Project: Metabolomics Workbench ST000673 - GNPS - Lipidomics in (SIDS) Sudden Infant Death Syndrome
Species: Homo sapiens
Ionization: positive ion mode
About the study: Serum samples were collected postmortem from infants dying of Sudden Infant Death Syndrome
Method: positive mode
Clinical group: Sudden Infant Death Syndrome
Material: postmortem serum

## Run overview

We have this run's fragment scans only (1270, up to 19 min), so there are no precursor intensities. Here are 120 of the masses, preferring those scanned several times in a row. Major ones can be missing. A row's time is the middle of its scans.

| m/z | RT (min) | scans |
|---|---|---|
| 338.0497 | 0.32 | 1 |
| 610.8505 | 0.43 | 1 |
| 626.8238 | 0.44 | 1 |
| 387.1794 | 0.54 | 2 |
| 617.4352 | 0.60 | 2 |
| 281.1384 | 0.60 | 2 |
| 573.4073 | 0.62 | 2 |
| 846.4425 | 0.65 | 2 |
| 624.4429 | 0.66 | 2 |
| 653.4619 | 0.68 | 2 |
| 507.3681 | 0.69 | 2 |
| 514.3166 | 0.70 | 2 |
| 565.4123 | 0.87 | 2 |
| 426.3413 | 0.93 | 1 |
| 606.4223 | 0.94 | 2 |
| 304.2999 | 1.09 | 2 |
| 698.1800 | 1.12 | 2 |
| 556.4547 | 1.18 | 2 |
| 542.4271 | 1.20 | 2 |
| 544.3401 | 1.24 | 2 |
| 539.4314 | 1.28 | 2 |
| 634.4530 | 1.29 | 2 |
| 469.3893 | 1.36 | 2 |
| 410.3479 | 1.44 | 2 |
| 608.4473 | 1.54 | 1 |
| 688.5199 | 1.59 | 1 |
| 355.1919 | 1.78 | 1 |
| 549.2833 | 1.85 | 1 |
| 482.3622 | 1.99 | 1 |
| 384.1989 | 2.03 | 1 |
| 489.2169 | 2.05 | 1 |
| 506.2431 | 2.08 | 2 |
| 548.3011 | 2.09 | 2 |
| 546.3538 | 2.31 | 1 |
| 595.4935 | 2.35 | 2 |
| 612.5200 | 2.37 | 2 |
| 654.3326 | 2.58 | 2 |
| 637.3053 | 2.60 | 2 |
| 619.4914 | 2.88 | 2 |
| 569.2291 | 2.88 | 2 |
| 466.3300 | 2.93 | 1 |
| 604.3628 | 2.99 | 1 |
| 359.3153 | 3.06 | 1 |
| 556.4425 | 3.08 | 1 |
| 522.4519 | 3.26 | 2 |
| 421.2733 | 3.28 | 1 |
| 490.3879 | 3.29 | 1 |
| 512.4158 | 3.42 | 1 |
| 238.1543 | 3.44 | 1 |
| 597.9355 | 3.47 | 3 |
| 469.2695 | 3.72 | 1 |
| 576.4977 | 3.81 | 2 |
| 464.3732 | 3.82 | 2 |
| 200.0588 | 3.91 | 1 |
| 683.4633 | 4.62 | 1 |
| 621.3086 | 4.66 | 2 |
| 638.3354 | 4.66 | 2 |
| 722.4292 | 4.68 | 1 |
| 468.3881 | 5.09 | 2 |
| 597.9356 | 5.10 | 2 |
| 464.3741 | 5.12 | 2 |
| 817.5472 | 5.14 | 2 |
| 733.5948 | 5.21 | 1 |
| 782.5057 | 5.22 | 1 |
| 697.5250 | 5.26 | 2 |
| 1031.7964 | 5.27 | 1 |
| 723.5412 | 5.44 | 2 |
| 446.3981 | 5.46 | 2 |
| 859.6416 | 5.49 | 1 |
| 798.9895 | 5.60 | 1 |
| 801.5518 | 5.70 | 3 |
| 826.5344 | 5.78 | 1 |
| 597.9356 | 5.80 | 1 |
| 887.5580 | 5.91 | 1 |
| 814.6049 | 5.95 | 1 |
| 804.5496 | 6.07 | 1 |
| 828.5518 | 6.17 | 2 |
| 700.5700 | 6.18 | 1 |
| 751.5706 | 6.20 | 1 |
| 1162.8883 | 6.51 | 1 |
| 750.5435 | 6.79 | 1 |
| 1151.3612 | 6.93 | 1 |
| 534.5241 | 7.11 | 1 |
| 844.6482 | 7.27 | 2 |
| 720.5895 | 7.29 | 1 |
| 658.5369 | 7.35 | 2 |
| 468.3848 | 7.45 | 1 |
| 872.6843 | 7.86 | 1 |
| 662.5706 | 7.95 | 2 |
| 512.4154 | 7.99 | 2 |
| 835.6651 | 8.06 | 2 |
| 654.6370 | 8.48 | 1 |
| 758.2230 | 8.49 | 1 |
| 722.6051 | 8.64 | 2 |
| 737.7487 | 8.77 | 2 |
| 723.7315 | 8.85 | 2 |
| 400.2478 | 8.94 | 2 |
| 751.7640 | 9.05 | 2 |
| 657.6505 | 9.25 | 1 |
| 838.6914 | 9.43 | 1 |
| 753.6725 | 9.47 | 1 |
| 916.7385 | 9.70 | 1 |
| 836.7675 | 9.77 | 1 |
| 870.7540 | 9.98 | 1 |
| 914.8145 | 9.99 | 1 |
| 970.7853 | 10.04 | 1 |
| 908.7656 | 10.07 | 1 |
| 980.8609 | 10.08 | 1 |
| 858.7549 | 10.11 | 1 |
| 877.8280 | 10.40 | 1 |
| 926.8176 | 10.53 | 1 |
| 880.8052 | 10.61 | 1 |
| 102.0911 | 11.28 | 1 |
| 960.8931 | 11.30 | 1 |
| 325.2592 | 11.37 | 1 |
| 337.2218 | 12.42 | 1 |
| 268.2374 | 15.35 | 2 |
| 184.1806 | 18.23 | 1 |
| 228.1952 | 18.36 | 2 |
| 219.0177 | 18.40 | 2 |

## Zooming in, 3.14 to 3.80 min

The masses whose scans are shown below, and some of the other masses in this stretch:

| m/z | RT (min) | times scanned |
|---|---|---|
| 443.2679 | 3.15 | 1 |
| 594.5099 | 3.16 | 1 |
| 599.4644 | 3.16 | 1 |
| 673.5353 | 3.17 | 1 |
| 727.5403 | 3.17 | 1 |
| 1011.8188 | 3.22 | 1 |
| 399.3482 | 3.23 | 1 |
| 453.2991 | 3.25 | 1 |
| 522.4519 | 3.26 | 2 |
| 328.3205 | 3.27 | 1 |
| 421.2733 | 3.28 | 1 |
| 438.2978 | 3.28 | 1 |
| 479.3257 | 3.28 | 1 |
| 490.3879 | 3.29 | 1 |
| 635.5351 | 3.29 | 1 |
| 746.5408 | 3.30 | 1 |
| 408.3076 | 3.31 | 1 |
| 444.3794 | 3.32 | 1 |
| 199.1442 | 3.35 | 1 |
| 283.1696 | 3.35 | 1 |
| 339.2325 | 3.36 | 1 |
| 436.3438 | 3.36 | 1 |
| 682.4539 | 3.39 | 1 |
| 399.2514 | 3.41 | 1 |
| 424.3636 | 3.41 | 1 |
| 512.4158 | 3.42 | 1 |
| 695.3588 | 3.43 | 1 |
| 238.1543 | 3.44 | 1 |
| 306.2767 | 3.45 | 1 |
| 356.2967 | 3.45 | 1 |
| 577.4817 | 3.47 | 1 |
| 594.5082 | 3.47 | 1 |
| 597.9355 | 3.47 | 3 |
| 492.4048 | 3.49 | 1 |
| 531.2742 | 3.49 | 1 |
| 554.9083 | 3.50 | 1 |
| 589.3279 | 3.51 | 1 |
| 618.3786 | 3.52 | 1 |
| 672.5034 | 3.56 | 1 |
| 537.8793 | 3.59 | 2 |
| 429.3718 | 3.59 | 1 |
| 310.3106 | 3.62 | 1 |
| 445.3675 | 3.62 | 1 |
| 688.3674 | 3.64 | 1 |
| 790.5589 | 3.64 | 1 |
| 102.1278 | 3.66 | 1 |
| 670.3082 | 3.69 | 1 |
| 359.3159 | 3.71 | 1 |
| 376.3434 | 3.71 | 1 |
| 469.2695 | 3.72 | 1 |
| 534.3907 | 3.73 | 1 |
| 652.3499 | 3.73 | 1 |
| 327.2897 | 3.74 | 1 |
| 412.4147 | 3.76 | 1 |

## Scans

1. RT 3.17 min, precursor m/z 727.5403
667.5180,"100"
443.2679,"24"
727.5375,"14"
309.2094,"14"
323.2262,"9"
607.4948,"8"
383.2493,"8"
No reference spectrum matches. Candidate ion formulas, none certain: C38H81O8P2+, score 0.30.

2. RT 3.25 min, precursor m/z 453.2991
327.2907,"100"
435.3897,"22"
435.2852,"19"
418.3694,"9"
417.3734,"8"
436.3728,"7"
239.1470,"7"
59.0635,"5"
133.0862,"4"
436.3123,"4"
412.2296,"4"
Tentative composition C22H46O7P+. This scan alone may not settle the call. Confidence 0.70.
Fragment ions: m/z 133.0862 C6H13O3+; m/z 327.2907 C20H39O3+; m/z 435.2852 C22H44O6P+ loss of H2O

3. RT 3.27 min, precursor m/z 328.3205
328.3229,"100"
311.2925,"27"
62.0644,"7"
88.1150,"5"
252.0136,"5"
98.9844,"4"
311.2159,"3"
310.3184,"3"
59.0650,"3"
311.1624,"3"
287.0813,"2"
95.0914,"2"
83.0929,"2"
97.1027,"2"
Ion formula C20H42NO2+; adduct and structure open.

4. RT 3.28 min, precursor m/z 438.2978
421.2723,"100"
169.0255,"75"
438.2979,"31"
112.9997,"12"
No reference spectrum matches. Candidate ion formulas, none certain: C21H45NO6P+, score 0.72; C26H41NNaO3+, score 0.21. Assuming C21H45NO6P+: assigned product ions: 421.2723 C21H42O6P+, 169.0255 C4H10O5P+, 112.9997 CH6O4P+. Mass differences fit NH3 to 421.2723.

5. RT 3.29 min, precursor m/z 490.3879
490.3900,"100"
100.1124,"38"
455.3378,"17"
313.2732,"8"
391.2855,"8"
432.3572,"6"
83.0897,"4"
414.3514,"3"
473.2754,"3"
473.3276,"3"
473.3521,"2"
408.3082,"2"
C30H52NO4+; most likely C30H51NO4 as [M+H]+. No structure assigned. Confidence 0.73.
Fragment ions: m/z 100.1124 C6H14N+; m/z 313.2732 C19H37O3+; m/z 391.2855 C24H39O4+ loss of C6H13N; m/z 490.3900 C30H52NO4+ precursor

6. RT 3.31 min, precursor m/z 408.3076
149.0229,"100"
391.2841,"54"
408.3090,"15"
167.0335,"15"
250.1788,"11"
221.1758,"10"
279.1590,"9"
C24H42NO4+; most likely C24H38O4 as [M+NH4]+. No structure assigned. Confidence 0.87. Likely class: Benzene and substituted derivatives.
Fragment ions: m/z 149.0229 C8H5O3+; m/z 167.0335 C8H7O4+; m/z 221.1758 C11H25O4+; m/z 279.1590 C16H23O4+; m/z 391.2841 C24H39O4+ loss of NH3; m/z 408.3090 C24H42NO4+ precursor

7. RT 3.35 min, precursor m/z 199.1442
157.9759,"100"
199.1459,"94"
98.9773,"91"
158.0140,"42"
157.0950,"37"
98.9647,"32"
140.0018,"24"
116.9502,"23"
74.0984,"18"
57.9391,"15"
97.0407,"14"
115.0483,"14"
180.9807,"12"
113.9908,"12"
Tentative composition C10H19N2O2+. The call may need more than this one scan. Some main peaks are unassigned, so the spectrum may be mixed.

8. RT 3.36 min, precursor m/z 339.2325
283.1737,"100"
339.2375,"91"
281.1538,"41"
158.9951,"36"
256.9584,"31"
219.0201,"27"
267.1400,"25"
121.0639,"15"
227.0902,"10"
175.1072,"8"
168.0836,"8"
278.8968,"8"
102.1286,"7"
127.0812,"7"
Tentative composition C23H31O2+. Possibly formed in the source.

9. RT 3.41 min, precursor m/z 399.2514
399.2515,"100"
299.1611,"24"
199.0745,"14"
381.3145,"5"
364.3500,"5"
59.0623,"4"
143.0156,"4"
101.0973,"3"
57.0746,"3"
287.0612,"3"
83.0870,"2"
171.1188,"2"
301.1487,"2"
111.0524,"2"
Likely Tri(butoxyethyl)phosphate, CCCCOCCOP(=O)(OCCOCCCC)OCCOCCCC or a close isomer (C18H39O7P, [M+H]+).

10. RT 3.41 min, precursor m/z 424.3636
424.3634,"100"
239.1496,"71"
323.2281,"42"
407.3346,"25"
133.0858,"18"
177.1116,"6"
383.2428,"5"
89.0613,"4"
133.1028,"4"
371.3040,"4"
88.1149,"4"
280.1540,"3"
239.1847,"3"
Tentatively Laureth-5, CCCCCCCCCCCCOCCOCCOCCOCCOCCO or a related isomer (C22H46O6, [M+NH4]+). Confidence 0.52. Likely class: Organooxygen compounds. This scan alone may not settle the call.
Fragment ions: m/z 239.1496 C10H23O6+; m/z 424.3634 C22H50NO6+ precursor

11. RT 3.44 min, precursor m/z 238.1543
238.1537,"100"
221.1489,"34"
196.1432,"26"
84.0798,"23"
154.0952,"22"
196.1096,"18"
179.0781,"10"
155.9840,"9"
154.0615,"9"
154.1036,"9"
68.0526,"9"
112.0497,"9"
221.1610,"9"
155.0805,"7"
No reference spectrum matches. No confident formula. Mass differences fit C2H2O to 196.1432.

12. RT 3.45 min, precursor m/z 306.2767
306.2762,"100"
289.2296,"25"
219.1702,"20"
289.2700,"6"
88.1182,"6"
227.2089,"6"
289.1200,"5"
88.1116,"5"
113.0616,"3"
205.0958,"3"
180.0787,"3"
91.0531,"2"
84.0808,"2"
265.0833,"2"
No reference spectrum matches. No confident formula. Fragments with one fitting formula: 88.1116 C5H14N+, 84.0808 C5H10N+.

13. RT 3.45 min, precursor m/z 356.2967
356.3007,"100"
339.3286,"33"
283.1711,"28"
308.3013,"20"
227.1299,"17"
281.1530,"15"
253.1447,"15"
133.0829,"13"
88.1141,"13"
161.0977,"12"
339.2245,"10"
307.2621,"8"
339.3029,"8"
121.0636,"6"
Tentative composition C21H42NOS+. This scan alone may not settle the call. Some main peaks are unassigned, so the spectrum may be mixed.

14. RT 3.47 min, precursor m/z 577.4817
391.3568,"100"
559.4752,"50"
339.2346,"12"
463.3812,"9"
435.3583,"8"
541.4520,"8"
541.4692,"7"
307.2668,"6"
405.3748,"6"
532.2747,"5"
C36H65O5+; most likely C36H64O5 as [M+H]+. No structure assigned. Confidence 0.73.
Fragment ions: m/z 391.3568 C26H47O2+; m/z 405.3748 C27H49O2+; m/z 463.3812 C29H51O4+; m/z 559.4752 C36H63O4+ loss of H2O

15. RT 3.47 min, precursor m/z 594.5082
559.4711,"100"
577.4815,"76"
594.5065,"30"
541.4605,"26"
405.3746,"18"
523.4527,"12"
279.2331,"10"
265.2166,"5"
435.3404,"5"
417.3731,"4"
Appears at about the same time as scan 14, and together they fit one molecule, C36H64O5, as [M+H]+ there and [M+NH4]+ here. The ion is then C36H68NO5+.
Fragment ions: m/z 265.2166 C17H29O2+; m/z 279.2331 C18H31O2+; m/z 405.3746 C27H49O2+; m/z 417.3731 C28H49O2+; m/z 523.4527 C36H59O2+; m/z 541.4605 C36H61O3+ loss of 2 H2O + NH3; m/z 559.4711 C36H63O4+ loss of H2O + NH3; m/z 577.4815 C36H65O5+ loss of NH3; m/z 594.5065 C36H68NO5+ precursor

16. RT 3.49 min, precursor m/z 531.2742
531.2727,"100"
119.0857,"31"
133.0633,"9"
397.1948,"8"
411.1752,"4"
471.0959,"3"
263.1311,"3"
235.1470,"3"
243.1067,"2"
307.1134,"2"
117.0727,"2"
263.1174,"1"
Tentative composition C33H39O6+. Another ion of the same compound would help confirm this. Confidence 0.71.
Fragment ions: m/z 119.0857 C9H11+; m/z 397.1948 C31H25+; m/z 531.2727 C33H39O6+ precursor

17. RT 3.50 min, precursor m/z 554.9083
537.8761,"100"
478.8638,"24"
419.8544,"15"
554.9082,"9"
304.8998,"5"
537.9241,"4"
Likely inorganic or metal-containing ion. Confidence 0.80.

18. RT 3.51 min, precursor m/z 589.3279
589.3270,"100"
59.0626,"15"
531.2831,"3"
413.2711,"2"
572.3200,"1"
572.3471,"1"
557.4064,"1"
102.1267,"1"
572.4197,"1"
Tentative composition C35H45N2O6+. Another ion of the same compound would help confirm this.

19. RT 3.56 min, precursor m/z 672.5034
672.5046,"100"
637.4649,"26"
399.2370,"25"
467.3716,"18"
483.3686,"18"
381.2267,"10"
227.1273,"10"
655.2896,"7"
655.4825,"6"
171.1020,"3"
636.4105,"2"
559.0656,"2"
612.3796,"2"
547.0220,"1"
Tentative composition C37H70NO9+.
Fragment ions: m/z 171.1020 C9H15O3+; m/z 227.1273 C12H19O4+; m/z 399.2370 C21H35O7+; m/z 467.3716 C28H51O5+; m/z 483.3686 C28H51O6+; m/z 637.4649 C37H65O8+ loss of H2O + NH3; m/z 655.4825 C37H67O9+ loss of NH3; m/z 672.5046 C37H70NO9+ precursor

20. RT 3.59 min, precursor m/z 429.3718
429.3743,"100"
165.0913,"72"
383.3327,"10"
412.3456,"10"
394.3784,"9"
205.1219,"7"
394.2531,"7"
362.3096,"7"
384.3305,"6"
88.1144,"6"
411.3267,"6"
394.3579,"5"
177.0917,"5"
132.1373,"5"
Tentative composition C29H49O2+. Confidence 0.85.
Fragment ions: m/z 165.0913 C10H13O2+; m/z 177.0917 C11H13O2+; m/z 205.1219 C13H17O2+; m/z 383.3327 C27H43O+ loss of C2H6O; m/z 429.3743 C29H49O2+ precursor

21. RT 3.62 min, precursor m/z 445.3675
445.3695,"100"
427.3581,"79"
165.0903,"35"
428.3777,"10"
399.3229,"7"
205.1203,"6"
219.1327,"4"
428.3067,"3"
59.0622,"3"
C29H49O3+; most likely C29H48O3 as [M+H]+. No structure assigned. This scan alone may not settle the call. Confidence 0.70.
Possible structures for C29H48O3 [M+H]+ (probability): 0.17 b-hydroxy-4b-methyl-5a-cholest-7-ene-4a-carboxylate, CC(C)CCCC(C)C1CCC2C3=CCC4C(C)(CCC(O)C4(C)C(=O)O)C3CCC21C; 0.83 not listed
Fragment ions: m/z 165.0903 C10H13O2+; m/z 427.3581 C29H47O2+ loss of H2O; m/z 445.3695 C29H49O3+ precursor

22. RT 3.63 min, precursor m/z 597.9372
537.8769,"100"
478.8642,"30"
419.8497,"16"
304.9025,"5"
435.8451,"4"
Likely inorganic or metal-containing ion. Confidence 0.80.

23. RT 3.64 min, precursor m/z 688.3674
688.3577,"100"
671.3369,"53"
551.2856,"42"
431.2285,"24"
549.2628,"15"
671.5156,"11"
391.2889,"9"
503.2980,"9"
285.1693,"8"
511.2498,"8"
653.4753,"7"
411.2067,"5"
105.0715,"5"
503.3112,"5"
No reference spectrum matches. Candidate ion formulas, none certain: C41H49F3N3O3+, score 0.17.

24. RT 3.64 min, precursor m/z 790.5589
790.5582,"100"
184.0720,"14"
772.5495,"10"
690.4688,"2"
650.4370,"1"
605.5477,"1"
Tentative composition C42H81NO10P+.

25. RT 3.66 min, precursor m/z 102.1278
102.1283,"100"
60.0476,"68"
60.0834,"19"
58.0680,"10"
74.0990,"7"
Tentative composition C6H16N+.

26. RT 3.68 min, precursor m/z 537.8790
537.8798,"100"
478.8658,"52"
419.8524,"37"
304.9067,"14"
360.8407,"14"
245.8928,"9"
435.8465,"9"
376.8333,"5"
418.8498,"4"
Likely inorganic or metal-containing ion. Confidence 0.80.

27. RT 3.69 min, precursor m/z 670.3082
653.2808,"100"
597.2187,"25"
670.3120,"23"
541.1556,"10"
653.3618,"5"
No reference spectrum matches. Candidate ion formulas, none certain: C32H48NO14+, score 0.52. The first would be C32H44O14 as [M+NH4]+. Assuming C32H48NO14+: fragment formulas: 653.2808 C32H45O14+, 597.2187 C28H37O14+, 541.1556 C24H29O14+. Mass differences fit NH3 to 653.2808.

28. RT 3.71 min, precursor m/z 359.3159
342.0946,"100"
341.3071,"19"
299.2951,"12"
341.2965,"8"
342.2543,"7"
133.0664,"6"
Ion formula C21H43O4+; adduct and structure open.

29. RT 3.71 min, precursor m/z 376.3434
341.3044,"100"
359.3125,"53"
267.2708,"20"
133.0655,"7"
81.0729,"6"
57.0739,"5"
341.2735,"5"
Tentative composition C21H46NO4+. Another ion of the same compound would help confirm this. Confidence 0.55.
Fragment ions: m/z 341.3044 C21H41O3+ loss of H2O + NH3

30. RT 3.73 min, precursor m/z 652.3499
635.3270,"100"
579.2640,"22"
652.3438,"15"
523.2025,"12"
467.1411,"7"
Tentative composition C34H56NO7P2+. Confidence 0.57.
Fragment ions: m/z 467.1411 C22H29O7P2+; m/z 523.2025 C26H37O7P2+; m/z 579.2640 C30H45O7P2+ loss of C4H11N; m/z 635.3270 C34H53O7P2+ loss of NH3

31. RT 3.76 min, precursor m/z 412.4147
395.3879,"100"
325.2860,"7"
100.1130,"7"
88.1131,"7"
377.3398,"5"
C26H54NO2+; most likely C26H50O2 as [M+NH4]+. No structure assigned. Confidence 0.80. Likely class: Fatty Acyls.
Fragment ions: m/z 395.3879 C26H51O2+ loss of NH3

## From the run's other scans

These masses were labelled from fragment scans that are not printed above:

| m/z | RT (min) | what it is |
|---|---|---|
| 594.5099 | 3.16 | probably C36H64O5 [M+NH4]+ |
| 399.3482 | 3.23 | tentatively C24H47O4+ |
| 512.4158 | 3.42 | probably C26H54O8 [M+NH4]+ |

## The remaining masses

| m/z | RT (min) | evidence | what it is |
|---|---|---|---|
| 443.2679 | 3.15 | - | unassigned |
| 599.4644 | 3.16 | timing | probably [M+Na]+ of the molecule that gives 594.5099 (C36H64O5) |
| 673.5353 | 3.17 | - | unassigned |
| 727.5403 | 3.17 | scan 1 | unassigned |
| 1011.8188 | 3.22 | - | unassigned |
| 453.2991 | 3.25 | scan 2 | tentatively C22H46O7P+ |
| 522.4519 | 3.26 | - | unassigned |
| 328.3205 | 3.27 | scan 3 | probably C20H42NO2+ |
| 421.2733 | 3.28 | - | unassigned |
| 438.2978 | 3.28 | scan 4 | unassigned |
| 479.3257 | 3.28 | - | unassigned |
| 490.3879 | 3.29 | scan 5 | probably C30H51NO4 [M+H]+ |
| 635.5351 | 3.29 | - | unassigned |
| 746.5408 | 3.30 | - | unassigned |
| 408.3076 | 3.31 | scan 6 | probably C24H38O4 [M+NH4]+ |
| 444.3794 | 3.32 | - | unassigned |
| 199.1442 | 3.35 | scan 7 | tentatively C10H19N2O2+ (the spectrum may be mixed) |
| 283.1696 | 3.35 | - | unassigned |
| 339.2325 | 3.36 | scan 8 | tentatively C23H31O2+ |
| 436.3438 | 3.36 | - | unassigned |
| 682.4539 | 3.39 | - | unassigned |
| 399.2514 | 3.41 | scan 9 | likely Tri(butoxyethyl)phosphate or an isomer, C18H39O7P [M+H]+, usually a lab contaminant |
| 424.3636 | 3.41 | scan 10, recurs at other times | tentatively Laureth-5 or an isomer, C22H46O6 [M+NH4]+, usually a lab contaminant (perhaps background, or a peak's tail) |
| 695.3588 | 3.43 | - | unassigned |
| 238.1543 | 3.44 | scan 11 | unassigned |
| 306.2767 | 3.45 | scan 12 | unassigned |
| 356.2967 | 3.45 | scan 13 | tentatively C21H42NOS+ (the spectrum may be mixed) |
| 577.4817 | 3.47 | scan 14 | probably C36H64O5 [M+H]+ |
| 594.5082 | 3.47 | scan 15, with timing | probably [M+NH4]+ of the molecule that gives 577.4817 (C36H64O5) |
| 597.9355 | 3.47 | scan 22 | probably an inorganic or metal-containing ion |
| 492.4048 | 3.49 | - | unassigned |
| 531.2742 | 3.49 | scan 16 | tentatively C33H39O6+ |
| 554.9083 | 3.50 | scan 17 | probably an inorganic or metal-containing ion |
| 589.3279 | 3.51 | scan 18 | tentatively C35H45N2O6+ |
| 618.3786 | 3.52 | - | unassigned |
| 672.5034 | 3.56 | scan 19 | tentatively C37H70NO9+ |
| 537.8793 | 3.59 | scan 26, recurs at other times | probably an inorganic or metal-containing ion (perhaps background, or a peak's tail) |
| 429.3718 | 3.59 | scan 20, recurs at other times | tentatively C29H49O2+ (perhaps background, or a peak's tail) |
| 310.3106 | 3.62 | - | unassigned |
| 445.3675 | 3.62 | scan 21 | probably C29H48O3 [M+H]+ |
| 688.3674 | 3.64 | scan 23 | unassigned |
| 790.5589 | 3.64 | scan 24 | tentatively C42H81NO10P+ |
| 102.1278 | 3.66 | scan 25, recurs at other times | tentatively C6H16N+ (perhaps background, or a peak's tail) |
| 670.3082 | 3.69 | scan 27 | unassigned |
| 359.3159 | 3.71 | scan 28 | probably C21H43O4+ |
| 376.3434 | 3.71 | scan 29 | tentatively C21H46NO4+ |
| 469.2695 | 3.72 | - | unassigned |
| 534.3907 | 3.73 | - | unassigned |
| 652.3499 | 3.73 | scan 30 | tentatively C34H56NO7P2+ |
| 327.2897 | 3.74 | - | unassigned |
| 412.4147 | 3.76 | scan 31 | probably C26H50O2 [M+NH4]+ |

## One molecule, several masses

- At 3.16 min, 2 masses probably come from one molecule, C36H64O5: 594.5099 [M+NH4]+ and 599.4644 [M+Na]+.
- At 3.47 min, 2 masses probably come from one molecule, C36H64O5: 577.4817 [M+H]+ and 594.5082 [M+NH4]+.